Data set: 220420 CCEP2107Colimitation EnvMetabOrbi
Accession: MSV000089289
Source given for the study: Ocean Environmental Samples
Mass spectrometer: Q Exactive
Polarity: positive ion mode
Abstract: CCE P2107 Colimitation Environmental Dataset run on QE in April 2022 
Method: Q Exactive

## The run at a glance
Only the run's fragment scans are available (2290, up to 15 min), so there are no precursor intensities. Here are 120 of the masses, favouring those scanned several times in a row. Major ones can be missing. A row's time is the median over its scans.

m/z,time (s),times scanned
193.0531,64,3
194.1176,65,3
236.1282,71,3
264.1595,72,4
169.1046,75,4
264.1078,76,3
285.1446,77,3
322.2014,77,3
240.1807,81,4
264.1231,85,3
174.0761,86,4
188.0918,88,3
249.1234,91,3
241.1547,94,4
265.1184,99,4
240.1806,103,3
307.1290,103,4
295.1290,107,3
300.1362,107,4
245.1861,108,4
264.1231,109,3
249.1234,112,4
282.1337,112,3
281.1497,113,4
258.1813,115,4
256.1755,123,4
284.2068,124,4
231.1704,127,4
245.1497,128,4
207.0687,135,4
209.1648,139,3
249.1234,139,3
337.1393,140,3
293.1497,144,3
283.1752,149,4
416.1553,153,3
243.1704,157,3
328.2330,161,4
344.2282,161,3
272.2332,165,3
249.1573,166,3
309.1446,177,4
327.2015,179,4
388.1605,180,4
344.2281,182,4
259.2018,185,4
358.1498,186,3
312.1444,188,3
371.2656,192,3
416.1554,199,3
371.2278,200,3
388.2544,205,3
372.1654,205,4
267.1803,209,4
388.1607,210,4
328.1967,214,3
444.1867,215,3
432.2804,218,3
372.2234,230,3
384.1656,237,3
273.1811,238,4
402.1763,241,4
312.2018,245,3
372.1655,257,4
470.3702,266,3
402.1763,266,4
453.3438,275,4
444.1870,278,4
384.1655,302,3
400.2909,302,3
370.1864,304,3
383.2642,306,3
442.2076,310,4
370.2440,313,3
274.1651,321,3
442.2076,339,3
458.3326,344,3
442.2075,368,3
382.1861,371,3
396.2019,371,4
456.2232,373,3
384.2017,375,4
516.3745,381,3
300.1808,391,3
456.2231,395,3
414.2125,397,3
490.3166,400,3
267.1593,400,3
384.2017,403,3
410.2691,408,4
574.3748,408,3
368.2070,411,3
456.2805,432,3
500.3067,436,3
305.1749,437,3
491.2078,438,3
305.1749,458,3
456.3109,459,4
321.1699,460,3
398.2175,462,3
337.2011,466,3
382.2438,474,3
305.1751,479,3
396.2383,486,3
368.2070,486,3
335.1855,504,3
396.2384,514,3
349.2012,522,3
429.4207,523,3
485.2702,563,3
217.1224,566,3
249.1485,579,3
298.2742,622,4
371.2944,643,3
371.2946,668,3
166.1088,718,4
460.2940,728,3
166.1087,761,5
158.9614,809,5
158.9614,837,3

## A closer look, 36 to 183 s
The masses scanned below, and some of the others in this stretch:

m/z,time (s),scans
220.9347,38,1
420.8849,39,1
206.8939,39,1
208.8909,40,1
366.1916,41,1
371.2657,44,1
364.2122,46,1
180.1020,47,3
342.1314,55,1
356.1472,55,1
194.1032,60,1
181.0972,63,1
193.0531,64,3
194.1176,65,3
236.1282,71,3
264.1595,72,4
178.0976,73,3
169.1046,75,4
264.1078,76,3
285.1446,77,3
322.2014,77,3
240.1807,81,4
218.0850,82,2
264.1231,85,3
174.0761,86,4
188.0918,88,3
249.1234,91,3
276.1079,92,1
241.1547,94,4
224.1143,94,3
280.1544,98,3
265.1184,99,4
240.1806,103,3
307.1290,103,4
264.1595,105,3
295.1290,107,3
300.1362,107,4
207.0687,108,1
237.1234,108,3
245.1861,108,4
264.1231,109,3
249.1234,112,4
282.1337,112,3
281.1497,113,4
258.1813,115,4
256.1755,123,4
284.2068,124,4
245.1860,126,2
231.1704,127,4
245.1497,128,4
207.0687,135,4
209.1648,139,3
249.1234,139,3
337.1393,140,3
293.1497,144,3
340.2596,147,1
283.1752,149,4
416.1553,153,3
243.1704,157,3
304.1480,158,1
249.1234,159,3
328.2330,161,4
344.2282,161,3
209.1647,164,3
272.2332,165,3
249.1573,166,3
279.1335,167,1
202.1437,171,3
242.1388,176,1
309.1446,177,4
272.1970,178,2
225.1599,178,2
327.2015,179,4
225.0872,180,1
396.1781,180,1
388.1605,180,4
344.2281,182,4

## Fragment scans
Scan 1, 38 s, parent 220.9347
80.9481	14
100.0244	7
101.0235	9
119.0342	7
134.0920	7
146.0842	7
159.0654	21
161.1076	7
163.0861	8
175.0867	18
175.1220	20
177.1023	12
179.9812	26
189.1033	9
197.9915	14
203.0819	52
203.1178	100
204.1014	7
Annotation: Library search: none. Formula: undetermined.

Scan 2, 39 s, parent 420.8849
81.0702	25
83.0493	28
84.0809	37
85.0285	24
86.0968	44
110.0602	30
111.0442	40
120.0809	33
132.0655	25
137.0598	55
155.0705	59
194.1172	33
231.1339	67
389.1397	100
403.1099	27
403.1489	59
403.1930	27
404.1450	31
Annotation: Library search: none. Formula: undetermined. By mass alone: 155.0705 C8H11O3+, 137.0598 C8H9O2+, 132.0655 C5H10NO3+, 120.0809 C8H10N+, 111.0442 C6H7O2+, 110.0602 C6H8NO+, 86.0968 C5H12N+, 85.0285 C4H5O2+, 84.0809 C5H10N+, 83.0493 C5H7O+, 81.0702 C6H9+. Commonly read as 120.0809 (phenylalanine immonium), 86.0968 (leucine or isoleucine immonium), 84.0809 (lysine or pipecolate immonium), though other structures fit.

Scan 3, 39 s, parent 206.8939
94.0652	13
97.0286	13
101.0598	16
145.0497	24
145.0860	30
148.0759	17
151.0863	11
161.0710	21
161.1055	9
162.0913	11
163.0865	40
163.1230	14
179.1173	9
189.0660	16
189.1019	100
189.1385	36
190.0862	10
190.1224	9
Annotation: Probably not a sample metabolite as such: salt cluster ion, CHO2Cl2Na4+. A better scan would help confirm this. Estimated probability 0.91.

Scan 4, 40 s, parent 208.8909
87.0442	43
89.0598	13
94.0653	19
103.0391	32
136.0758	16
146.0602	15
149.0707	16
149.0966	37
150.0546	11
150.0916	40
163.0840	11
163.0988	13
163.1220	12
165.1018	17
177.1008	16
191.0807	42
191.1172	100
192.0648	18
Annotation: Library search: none. Formula: undetermined.

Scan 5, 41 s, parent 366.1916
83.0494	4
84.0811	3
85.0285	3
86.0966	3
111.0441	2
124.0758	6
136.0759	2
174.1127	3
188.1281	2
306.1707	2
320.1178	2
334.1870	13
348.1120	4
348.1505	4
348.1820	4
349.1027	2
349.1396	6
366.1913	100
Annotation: C19H28NO6+; most likely C19H27NO6 as [M+H]+. No structure assigned. Estimated probability 0.70.
Assigned peaks: m/z 83.0494 C5H7O+; m/z 84.0811 C5H10N+; m/z 85.0285 C4H5O2+; m/z 86.0966 C5H12N+; m/z 111.0441 C6H7O2+; m/z 124.0758 C7H10NO+; m/z 136.0759 C8H10NO+; m/z 174.1127 C8H16NO3+ loss of C11H12O3; m/z 188.1281 C9H18NO3+ loss of C10H10O3; m/z 306.1707 C17H24NO4+ loss of C2H4O2; m/z 366.1913 C19H28NO6+ (precursor)

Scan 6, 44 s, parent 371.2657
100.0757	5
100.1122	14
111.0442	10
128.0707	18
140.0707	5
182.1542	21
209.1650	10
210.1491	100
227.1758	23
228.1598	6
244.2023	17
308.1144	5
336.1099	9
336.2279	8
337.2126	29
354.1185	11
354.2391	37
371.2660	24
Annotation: Likely N'-[6-[(6-amino-6-oxohexanoyl)amino]hexyl]hexanediamide, NC(=O)CCCCC(=O)NCCCCCCNC(=O)CCCCC(N)=O (C18H34N4O4, [M+H]+). Estimated probability 0.75.
Ranked candidates for C18H34N4O4 [M+H]+: N'-[6-[(6-amino-6-oxohexanoyl)amino]hexyl]hexanediamide, NC(=O)CCCCC(=O)NCCCCCCNC(=O)CCCCC(N)=O: 0.75; other: 0.25
Assigned peaks: m/z 100.0757 C5H10NO+; m/z 100.1122 C6H14N+; m/z 111.0442 C6H7O2+; m/z 128.0707 C6H10NO2+; m/z 140.0707 C7H10NO2+; m/z 182.1542 C11H20NO+ loss of C7H15N3O3; m/z 209.1650 C12H21N2O+ loss of C6H14N2O3; m/z 210.1491 C12H20NO2+ loss of C6H15N3O2; m/z 227.1758 C12H23N2O2+ loss of C6H12N2O2; m/z 228.1598 C12H22NO3+ loss of C6H13N3O; m/z 244.2023 C12H26N3O2+ loss of C6H9NO2; m/z 336.2279 C18H30N3O3+ loss of H2O + NH3; m/z 354.2391 C18H32N3O4+ loss of NH3; m/z 371.2660 C18H35N4O4+ (precursor)

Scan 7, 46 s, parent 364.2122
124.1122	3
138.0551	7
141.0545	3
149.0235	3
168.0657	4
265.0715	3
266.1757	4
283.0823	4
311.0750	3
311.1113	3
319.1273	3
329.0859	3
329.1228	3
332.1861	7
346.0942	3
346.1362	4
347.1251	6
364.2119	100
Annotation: Tentative composition C20H30NO5+. Estimated probability 0.81.
Assigned peaks: m/z 124.1122 C8H14N+; m/z 138.0551 C7H8NO2+; m/z 141.0545 C7H9O3+; m/z 149.0235 C8H5O3+; m/z 168.0657 C8H10NO3+ loss of C12H20O2; m/z 266.1757 C15H24NO3+ loss of C5H6O2; m/z 332.1861 C19H26NO4+ loss of CH4O; m/z 364.2119 C20H30NO5+ (precursor)

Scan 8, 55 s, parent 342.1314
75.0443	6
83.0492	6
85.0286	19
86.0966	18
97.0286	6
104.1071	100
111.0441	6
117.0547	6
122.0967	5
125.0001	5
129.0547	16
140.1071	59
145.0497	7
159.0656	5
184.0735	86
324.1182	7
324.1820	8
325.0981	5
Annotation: C12H25NO8P+; most likely C12H24NO8P as [M+H]+. No structure assigned. Estimated probability 0.88.
Ranked candidates for C12H24NO8P [M+H]+: CC(=O)OCC(COP(=O)([O-])OCC[N+](C)(C)C)OC(C)=O: 0.11; other: 0.89
Assigned peaks: m/z 75.0443 C3H7O2+; m/z 83.0492 C5H7O+; m/z 85.0286 C4H5O2+; m/z 86.0966 C5H12N+; m/z 97.0286 C5H5O2+; m/z 104.1071 C5H14NO+; m/z 111.0441 C6H7O2+; m/z 117.0547 C5H9O3+; m/z 122.0967 C8H12N+; m/z 125.0001 C2H6O4P+; m/z 129.0547 C6H9O3+; m/z 140.1071 C8H14NO+; m/z 145.0497 C6H9O4+ loss of C6H16NO4P; m/z 159.0656 C7H11O4+ loss of C5H14NO4P; m/z 184.0735 C5H15NO4P+ loss of C7H10O4

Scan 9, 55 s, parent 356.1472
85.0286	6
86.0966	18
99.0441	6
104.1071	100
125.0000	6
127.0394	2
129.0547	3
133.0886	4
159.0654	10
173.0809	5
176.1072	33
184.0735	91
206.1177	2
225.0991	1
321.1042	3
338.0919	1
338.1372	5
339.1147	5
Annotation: Tentatively the lipid LPC 5:1;O (C13H26NO8P, [M+H]+). Estimated probability 0.58.
Assigned peaks: m/z 85.0286 C4H5O2+; m/z 86.0966 C5H12N+; m/z 99.0441 C5H7O2+; m/z 104.1071 C5H14NO+; m/z 125.0000 C2H6O4P+; m/z 159.0654 C7H11O4+ loss of C6H16NO4P; m/z 173.0809 C8H13O4+ loss of C5H14NO4P; m/z 176.1072 C11H14NO+; m/z 184.0735 C5H15NO4P+ loss of C8H12O4; m/z 338.1372 C13H25NO7P+ loss of H2O

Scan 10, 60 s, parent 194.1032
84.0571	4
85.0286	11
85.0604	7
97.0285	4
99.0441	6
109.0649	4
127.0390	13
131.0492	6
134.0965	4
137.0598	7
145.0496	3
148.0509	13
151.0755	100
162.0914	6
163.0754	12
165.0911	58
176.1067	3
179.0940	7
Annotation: Tentative composition C8H12N5O+. A better scan would help confirm this.

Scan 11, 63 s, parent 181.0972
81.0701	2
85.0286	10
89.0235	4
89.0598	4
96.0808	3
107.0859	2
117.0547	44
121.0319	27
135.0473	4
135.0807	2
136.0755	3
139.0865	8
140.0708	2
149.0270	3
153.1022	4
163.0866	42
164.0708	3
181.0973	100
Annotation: Composition C9H13N2O2+; not identified further. A better scan would help confirm this.

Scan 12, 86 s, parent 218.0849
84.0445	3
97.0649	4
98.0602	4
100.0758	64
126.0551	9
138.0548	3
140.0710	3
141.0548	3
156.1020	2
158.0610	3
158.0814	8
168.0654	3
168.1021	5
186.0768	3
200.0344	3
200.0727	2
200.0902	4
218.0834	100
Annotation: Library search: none. Candidate ion formulas, none certain: C9H16NO3S+, score 0.76. The first would be C9H15NO3S as [M+H]+. Assuming C9H16NO3S+: assigned ions: 168.1021 C9H14NO2+, 168.0654 C8H10NO3+, 158.0814 C7H12NO3+, 140.0710 C7H10NO2+, 138.0548 C7H8NO2+, 126.0551 C6H8NO2+, 100.0758 C5H10NO+, 98.0602 C5H8NO+, 97.0649 C6H9O+, 84.0445 C4H6NO+.

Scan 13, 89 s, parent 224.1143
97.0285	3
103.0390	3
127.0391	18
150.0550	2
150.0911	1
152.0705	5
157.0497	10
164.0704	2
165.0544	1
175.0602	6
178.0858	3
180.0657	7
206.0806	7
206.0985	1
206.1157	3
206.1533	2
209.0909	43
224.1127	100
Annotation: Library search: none. Formula: undetermined. By mass alone: 152.0705 C8H10NO2+, 103.0390 C4H7O3+.

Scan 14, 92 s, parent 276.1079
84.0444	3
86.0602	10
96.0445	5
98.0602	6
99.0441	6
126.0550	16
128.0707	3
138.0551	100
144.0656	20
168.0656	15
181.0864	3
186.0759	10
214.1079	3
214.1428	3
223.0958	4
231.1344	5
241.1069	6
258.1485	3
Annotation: Likely N-Acetylmuramic Acid, CC(=O)NC1C(O)OC(CO)C(O)C1OC(C)C(=O)O (C11H19NO8, [M+H-H2O]+). Estimated probability 0.74.
Ranked candidates: N-Acetylmuramic Acid, CC(=O)NC1C(O)OC(CO)C(O)C1OC(C)C(=O)O as [M+H-H2O]+: 0.74; CC(O)=NC1C2OCC(O2)C(O)C1OC(C)C(=O)O as [M+H]+: 0.13; other: 0.13
Assigned peaks: m/z 86.0602 C4H8NO+ loss of C7H10O6; m/z 96.0445 C5H6NO+ loss of C6H12O6; m/z 98.0602 C5H8NO+ loss of C6H10O6; m/z 99.0441 C5H7O2+ loss of C6H11NO5; m/z 126.0550 C6H8NO2+ loss of C5H10O5; m/z 138.0551 C7H8NO2+ loss of C4H10O5; m/z 144.0656 C6H10NO3+ loss of C5H8O4; m/z 168.0656 C8H10NO3+ loss of C3H8O4; m/z 186.0759 C8H12NO4+ loss of C3H6O3

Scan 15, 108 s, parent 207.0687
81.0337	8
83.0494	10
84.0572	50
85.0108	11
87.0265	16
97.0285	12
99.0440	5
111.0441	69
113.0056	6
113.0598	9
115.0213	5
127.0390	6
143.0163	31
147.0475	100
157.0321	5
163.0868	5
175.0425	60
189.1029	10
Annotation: C8H15O4S+; most likely C8H14O4S as [M+H]+. No structure assigned. Estimated probability 0.89.
Assigned peaks: m/z 81.0337 C5H5O+; m/z 83.0494 C5H7O+ loss of C3H8O3S; m/z 85.0108 C4H5S+ loss of C4H10O4; m/z 87.0265 C4H7S+ loss of C4H8O4; m/z 97.0285 C5H5O2+; m/z 99.0440 C5H7O2+ loss of C3H8O2S; m/z 111.0441 C6H7O2+; m/z 113.0056 C5H5OS+; m/z 113.0598 C6H9O2+ loss of C2H6O2S; m/z 115.0213 C5H7OS+ loss of C3H8O3; m/z 127.0390 C6H7O3+; m/z 143.0163 C6H7O2S+; m/z 147.0475 C6H11O2S+ loss of C2H4O2; m/z 157.0321 C7H9O2S+; m/z 175.0425 C7H11O3S+ loss of CH4O

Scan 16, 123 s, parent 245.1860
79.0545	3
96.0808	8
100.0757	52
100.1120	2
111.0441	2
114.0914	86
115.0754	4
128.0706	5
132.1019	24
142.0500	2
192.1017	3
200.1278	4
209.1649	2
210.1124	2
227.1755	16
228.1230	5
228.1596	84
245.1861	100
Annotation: Tentatively N-(6-aminohexanoyl)-6-aminohexanoic acid, NCCCCCC(=O)NCCCCCC(=O)O or a related isomer (C12H24N2O3, [M+H]+). Estimated probability 0.51.
Ranked candidates for C12H24N2O3 [M+H]+: N-(6-aminohexanoyl)-6-aminohexanoic acid, NCCCCCC(=O)NCCCCCC(=O)O: 0.37; other: 0.63
Assigned peaks: m/z 96.0808 C6H10N+ loss of C6H15NO3; m/z 100.0757 C5H10NO+ loss of C7H15NO2; m/z 114.0914 C6H12NO+ loss of C6H13NO2; m/z 115.0754 C6H11O2+ loss of C6H14N2O; m/z 128.0706 C6H10NO2+ loss of C6H15NO; m/z 132.1019 C6H14NO2+ loss of C6H11NO; m/z 200.1278 C10H18NO3+ loss of C2H7N; m/z 227.1755 C12H23N2O2+ loss of H2O; m/z 228.1596 C12H22NO3+ loss of NH3; m/z 245.1861 C12H25N2O3+ (precursor)

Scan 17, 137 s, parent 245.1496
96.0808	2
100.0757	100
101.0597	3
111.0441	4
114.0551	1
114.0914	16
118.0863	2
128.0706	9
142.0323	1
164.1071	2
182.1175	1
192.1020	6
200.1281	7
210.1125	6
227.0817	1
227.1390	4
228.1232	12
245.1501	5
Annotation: C11H21N2O4+; most likely C11H20N2O4 as [M+H]+. No structure assigned. Estimated probability 0.77.
Assigned peaks: m/z 100.0757 C5H10NO+ loss of C6H11NO3; m/z 111.0441 C6H7O2+ loss of C5H14N2O2; m/z 114.0914 C6H12NO+ loss of C5H9NO3; m/z 128.0706 C6H10NO2+ loss of C5H11NO2; m/z 192.1020 C11H14NO2+ loss of 2 H2O + NH3; m/z 200.1281 C10H18NO3+ loss of CH3NO; m/z 210.1125 C11H16NO3+ loss of H2O + NH3; m/z 228.1232 C11H18NO4+ loss of NH3; m/z 245.1501 C11H21N2O4+ (precursor)

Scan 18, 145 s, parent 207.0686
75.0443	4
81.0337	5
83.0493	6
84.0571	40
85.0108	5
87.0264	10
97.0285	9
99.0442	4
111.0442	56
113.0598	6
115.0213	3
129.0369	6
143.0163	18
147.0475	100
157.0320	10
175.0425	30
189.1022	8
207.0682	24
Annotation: C8H15O4S+; most likely C8H14O4S as [M+H]+. No structure assigned. Estimated probability 0.89.
Assigned peaks: m/z 81.0337 C5H5O+; m/z 83.0493 C5H7O+ loss of C3H8O3S; m/z 85.0108 C4H5S+ loss of C4H10O4; m/z 87.0264 C4H7S+ loss of C4H8O4; m/z 97.0285 C5H5O2+; m/z 99.0442 C5H7O2+ loss of C3H8O2S; m/z 111.0442 C6H7O2+; m/z 113.0598 C6H9O2+ loss of C2H6O2S; m/z 129.0369 C6H9OS+ loss of C2H6O3; m/z 143.0163 C6H7O2S+; m/z 147.0475 C6H11O2S+ loss of C2H4O2; m/z 157.0320 C7H9O2S+; m/z 175.0425 C7H11O3S+ loss of CH4O; m/z 207.0682 C8H15O4S+ (precursor)

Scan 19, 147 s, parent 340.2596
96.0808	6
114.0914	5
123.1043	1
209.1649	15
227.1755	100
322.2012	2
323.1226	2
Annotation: Tentative composition C18H34N3O3+. Estimated probability 0.66.
Ranked candidates for C18H33N3O3 [M+H]+: O=C1CCCCCNC(=O)CCCCCNC(=O)CCCCCN1: 0.45; other: 0.55
Assigned peaks: m/z 96.0808 C6H10N+; m/z 114.0914 C6H12NO+; m/z 209.1649 C12H21N2O+ loss of C6H13NO2; m/z 227.1755 C12H23N2O2+ loss of C6H11NO

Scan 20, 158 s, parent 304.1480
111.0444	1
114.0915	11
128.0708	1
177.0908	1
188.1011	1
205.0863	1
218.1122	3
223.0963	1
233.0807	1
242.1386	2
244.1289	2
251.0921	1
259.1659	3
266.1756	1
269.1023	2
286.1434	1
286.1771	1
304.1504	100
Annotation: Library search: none. Formula: undetermined. By mass alone: 114.0915 C6H12NO+.

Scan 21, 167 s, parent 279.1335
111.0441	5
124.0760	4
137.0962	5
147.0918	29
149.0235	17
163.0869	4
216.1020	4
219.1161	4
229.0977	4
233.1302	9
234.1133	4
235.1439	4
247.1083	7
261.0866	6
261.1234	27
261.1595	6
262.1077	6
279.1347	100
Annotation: C14H19N2O4+; most likely C14H18N2O4 as [M+H]+. No structure assigned. Estimated probability 0.79.
Assigned peaks: m/z 111.0441 C6H7O2+ loss of C8H12N2O2; m/z 124.0760 C7H10NO+ loss of C7H9NO3; m/z 137.0962 C9H13O+ loss of C5H6N2O3; m/z 147.0918 C9H11N2+ loss of C5H8O4; m/z 149.0235 C8H5O3+ loss of C6H14N2O; m/z 163.0869 C9H11N2O+ loss of C5H8O3; m/z 216.1020 C13H14NO2+ loss of CH5NO2; m/z 229.0977 C13H13N2O2+; m/z 234.1133 C13H16NO3+ loss of CH3NO; m/z 235.1439 C13H19N2O2+ loss of CO2; m/z 247.1083 C13H15N2O3+ loss of CH4O; m/z 261.1234 C14H17N2O3+ loss of H2O; m/z 262.1077 C14H16NO4+ loss of NH3; m/z 279.1347 C14H19N2O4+ (precursor)

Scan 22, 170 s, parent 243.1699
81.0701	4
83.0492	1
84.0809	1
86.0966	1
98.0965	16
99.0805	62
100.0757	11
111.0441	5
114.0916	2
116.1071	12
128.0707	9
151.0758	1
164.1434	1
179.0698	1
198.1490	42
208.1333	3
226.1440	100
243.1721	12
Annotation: Composition C12H23N2O3+; not identified further. Estimated probability 1.00.
Ranked candidates for C12H22N2O3 [M+H]+: NC(=O)CCCCC(=O)NCCCCCC=O (in silico): 0.11; other: 0.89
Assigned peaks: m/z 98.0965 C6H12N+ loss of C6H11NO3; m/z 99.0805 C6H11O+ loss of C6H12N2O2; m/z 100.0757 C5H10NO+ loss of C7H13NO2; m/z 111.0441 C6H7O2+ loss of C6H16N2O; m/z 116.1071 C6H14NO+ loss of C6H9NO2; m/z 128.0707 C6H10NO2+ loss of C6H13NO; m/z 198.1490 C11H20NO2+ loss of CH3NO; m/z 226.1440 C12H20NO3+ loss of NH3; m/z 243.1721 C12H23N2O3+ (precursor)

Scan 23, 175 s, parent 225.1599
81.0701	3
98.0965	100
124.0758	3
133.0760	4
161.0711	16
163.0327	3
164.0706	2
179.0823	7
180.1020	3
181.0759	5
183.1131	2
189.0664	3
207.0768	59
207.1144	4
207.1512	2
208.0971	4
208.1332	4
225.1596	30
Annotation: Composition C12H21N2O2+; not identified further. Estimated probability 0.99.
Assigned peaks: m/z 98.0965 C6H12N+ loss of C6H9NO2; m/z 225.1596 C12H21N2O2+ (precursor)

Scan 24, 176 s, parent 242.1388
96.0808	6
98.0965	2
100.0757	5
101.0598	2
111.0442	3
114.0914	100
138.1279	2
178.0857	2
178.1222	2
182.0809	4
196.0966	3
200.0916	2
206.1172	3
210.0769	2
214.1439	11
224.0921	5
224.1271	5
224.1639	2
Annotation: Composition C12H20NO4+; not identified further. Estimated probability 1.00.
Ranked candidates: 6-(5-carboxypentylamino)-6-oxohexanoic acid, O=C(O)CCCCCNC(=O)CCCCC(=O)O as [M+H-H2O]+: 0.35; 6-(2,7-dioxoazepan-1-yl)hexanoic acid, O=C(O)CCCCCN1C(=O)CCCCC1=O as [M+H]+: 0.05; other: 0.60
Assigned peaks: m/z 96.0808 C6H10N+ loss of C6H10O4; m/z 100.0757 C5H10NO+ loss of C7H10O3; m/z 114.0914 C6H12NO+ loss of C6H8O3; m/z 214.1439 C11H20NO3+ loss of CO

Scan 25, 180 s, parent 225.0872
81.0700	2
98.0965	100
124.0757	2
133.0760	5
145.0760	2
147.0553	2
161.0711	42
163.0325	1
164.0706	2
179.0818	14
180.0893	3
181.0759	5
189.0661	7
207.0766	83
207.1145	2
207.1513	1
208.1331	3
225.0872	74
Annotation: C10H13N2O4+; most likely C10H12N2O4 as [M+H]+. No structure assigned. Estimated probability 0.82.
Assigned peaks: m/z 133.0760 C8H9N2+ loss of C2H4O4; m/z 161.0711 C9H9N2O+ loss of CH2O2 + H2O; m/z 179.0818 C9H11N2O2+ loss of CH2O2; m/z 189.0661 C10H9N2O2+ loss of 2 H2O; m/z 207.0766 C10H11N2O3+ loss of H2O; m/z 225.0872 C10H13N2O4+ (precursor)

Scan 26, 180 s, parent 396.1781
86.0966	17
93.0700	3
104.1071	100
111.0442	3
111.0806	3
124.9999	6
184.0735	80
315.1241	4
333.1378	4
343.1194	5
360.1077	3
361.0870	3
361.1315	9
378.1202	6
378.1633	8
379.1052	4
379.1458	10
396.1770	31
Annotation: Tentatively the lipid LPC 8:2;O (C16H30NO8P, [M+H]+). Estimated probability 0.75.
Assigned peaks: m/z 86.0966 C5H12N+; m/z 104.1071 C5H14NO+; m/z 124.9999 C2H6O4P+; m/z 184.0735 C5H15NO4P+; m/z 396.1770 C16H31NO8P+ (precursor)

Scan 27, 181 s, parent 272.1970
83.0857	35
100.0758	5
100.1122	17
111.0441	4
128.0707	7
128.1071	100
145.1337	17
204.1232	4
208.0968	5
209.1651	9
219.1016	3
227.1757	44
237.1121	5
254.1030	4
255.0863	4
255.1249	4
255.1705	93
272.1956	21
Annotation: Composition C13H26N3O3+; not identified further. Estimated probability 0.96. Class: Carboxylic acids and derivatives.
Assigned peaks: m/z 83.0857 C6H11+ loss of C7H15N3O3; m/z 100.0758 C5H10NO+ loss of C8H16N2O2; m/z 100.1122 C6H14N+ loss of C7H12N2O3; m/z 128.0707 C6H10NO2+ loss of C7H16N2O; m/z 128.1071 C7H14NO+ loss of C6H12N2O2; m/z 145.1337 C7H17N2O+ loss of C6H9NO2; m/z 209.1651 C12H21N2O+ loss of CH5NO2; m/z 227.1757 C12H23N2O2+ loss of CH3NO; m/z 255.1705 C13H23N2O3+ loss of NH3; m/z 272.1956 C13H26N3O3+ (precursor)

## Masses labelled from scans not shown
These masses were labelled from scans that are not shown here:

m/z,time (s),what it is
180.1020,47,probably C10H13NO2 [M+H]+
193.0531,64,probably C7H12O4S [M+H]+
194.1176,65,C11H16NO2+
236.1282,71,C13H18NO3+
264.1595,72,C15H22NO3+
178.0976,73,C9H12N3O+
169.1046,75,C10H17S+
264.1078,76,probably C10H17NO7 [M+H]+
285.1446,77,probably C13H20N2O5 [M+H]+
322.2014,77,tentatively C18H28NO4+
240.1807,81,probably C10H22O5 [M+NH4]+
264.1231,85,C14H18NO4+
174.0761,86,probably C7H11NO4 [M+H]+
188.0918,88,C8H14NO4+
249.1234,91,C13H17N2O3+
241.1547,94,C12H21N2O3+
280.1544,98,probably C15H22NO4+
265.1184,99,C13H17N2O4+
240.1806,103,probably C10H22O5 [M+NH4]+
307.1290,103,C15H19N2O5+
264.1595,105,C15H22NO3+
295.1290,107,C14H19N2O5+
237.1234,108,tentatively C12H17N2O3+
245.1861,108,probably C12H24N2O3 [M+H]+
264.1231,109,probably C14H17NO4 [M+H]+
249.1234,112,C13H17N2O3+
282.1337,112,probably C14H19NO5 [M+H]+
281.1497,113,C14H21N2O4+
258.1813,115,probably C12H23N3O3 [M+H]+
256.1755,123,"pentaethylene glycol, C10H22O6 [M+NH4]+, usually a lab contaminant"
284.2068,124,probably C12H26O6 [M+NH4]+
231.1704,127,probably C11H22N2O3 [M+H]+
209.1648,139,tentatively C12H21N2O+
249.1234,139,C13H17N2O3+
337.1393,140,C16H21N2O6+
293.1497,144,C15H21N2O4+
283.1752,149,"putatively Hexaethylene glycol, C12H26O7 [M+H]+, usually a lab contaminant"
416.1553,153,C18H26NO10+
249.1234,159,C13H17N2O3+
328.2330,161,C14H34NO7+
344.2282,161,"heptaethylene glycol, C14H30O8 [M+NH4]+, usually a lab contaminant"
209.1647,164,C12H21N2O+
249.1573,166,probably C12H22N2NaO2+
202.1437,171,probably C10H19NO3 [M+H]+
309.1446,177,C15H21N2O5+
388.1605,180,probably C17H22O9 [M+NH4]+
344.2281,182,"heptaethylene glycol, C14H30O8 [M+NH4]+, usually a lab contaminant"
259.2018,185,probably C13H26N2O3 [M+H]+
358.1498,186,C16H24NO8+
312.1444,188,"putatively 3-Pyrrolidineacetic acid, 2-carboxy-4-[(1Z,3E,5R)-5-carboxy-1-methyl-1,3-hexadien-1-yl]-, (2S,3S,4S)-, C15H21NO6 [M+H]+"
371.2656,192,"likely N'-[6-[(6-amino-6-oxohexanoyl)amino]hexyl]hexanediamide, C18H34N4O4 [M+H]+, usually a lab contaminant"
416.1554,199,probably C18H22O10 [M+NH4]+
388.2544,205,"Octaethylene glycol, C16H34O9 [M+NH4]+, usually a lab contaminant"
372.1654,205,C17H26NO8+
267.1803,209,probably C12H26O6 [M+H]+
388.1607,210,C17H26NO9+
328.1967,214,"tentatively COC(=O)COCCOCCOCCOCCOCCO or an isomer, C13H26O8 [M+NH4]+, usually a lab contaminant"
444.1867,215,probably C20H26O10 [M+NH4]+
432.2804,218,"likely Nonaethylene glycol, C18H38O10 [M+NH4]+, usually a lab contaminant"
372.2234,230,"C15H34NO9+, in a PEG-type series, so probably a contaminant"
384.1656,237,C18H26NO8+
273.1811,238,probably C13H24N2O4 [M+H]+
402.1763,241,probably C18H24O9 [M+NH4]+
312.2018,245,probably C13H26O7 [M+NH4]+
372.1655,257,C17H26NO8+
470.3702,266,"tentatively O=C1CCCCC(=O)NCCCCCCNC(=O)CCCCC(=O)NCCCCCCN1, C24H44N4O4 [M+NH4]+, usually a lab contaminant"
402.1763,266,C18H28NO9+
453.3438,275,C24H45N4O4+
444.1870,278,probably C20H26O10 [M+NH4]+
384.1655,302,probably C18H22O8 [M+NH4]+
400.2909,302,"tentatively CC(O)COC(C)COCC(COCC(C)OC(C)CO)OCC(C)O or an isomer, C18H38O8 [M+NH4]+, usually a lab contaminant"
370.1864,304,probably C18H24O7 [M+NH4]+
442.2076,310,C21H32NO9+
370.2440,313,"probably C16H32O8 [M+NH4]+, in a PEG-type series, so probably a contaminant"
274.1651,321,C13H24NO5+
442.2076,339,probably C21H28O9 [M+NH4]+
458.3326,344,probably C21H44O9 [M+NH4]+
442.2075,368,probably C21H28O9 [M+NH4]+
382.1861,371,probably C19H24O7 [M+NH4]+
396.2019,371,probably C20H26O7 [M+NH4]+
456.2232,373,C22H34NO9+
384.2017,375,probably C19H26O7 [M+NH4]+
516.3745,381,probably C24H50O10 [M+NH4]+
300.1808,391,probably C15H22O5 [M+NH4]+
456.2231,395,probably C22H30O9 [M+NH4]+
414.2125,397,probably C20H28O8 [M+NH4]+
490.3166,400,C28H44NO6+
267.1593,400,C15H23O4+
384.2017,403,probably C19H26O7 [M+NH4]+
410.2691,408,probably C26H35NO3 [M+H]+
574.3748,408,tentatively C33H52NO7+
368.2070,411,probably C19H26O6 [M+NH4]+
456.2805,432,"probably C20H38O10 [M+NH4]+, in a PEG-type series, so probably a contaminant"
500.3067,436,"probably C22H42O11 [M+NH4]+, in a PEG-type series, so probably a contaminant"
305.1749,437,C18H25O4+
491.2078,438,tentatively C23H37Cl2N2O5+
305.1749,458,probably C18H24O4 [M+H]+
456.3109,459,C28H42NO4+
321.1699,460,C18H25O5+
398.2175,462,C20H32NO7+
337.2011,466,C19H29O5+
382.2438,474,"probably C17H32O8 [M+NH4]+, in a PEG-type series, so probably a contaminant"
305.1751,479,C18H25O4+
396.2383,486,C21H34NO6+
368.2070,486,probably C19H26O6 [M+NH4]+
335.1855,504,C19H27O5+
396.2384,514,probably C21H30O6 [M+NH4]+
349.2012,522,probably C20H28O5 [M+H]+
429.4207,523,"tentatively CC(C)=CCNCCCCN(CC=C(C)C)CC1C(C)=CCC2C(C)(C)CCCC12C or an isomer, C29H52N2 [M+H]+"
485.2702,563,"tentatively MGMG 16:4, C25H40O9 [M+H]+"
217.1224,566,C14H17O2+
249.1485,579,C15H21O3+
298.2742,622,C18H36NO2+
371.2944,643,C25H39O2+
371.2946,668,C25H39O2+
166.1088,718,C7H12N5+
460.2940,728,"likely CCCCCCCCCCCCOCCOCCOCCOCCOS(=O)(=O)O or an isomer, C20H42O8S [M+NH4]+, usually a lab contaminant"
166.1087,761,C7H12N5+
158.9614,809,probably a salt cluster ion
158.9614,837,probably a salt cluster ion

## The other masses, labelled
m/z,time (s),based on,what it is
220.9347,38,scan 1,no label
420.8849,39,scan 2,no label
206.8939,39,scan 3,probably a salt cluster ion
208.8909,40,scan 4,no label
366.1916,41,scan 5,probably C19H27NO6 [M+H]+
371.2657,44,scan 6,"likely N'-[6-[(6-amino-6-oxohexanoyl)amino]hexyl]hexanediamide, C18H34N4O4 [M+H]+, usually a lab contaminant"
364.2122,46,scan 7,tentatively C20H30NO5+
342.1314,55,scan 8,probably C12H24NO8P [M+H]+
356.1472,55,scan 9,"tentatively LPC 5:1;O, C13H26NO8P [M+H]+"
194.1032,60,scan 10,tentatively C8H12N5O+
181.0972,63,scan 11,probably C9H13N2O2+
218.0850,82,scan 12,no label
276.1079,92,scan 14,"likely N-Acetylmuramic Acid, C11H19NO8 [M+H-H2O]+"
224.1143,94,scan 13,no label
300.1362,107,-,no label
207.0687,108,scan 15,probably C8H14O4S [M+H]+
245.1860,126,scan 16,"tentatively N-(6-aminohexanoyl)-6-aminohexanoic acid or an isomer, C12H24N2O3 [M+H]+, usually a lab contaminant"
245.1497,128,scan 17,probably C11H20N2O4 [M+H]+
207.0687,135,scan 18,probably C8H14O4S [M+H]+
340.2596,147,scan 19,tentatively C18H34N3O3+
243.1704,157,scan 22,C12H23N2O3+
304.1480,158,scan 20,no label
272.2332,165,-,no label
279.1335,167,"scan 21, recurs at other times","probably C14H18N2O4 [M+H]+ (perhaps background, or a peak's tail)"
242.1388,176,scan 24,C12H20NO4+
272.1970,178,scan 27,C13H26N3O3+
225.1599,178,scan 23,C12H21N2O2+
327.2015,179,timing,"probably [M+H]+ of the molecule that gives 344.2281 (heptaethylene glycol), usually a lab contaminant"
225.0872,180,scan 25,probably C10H12N2O4 [M+H]+
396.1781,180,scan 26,"tentatively LPC 8:2;O, C16H30NO8P [M+H]+"
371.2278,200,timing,"probably [M+H]+ of the molecule that gives 388.2544 (Octaethylene glycol), usually a lab contaminant"
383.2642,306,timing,"probably [M+H]+ of the molecule that gives 400.2909 (tentatively CC(O)COC(C)COCC(COCC(C)OC(C)CO)OCC(C)O or an isomer), usually a lab contaminant"

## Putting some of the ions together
- At 182 s, 2 masses probably come from one molecule, heptaethylene glycol (C14H30O8), usually a lab contaminant: 344.2281 [M+NH4]+ and 327.2015 [M+H]+.
- At 205 s, 2 masses probably come from one molecule, Octaethylene glycol (C16H34O9), usually a lab contaminant: 388.2544 [M+NH4]+ and 371.2278 [M+H]+.
- At 302 s, 2 masses probably come from one molecule, tentatively CC(O)COC(C)COCC(COCC(C)OC(C)CO)OCC(C)O or an isomer (C18H38O8), usually a lab contaminant: 400.2909 [M+NH4]+ and 383.2642 [M+H]+.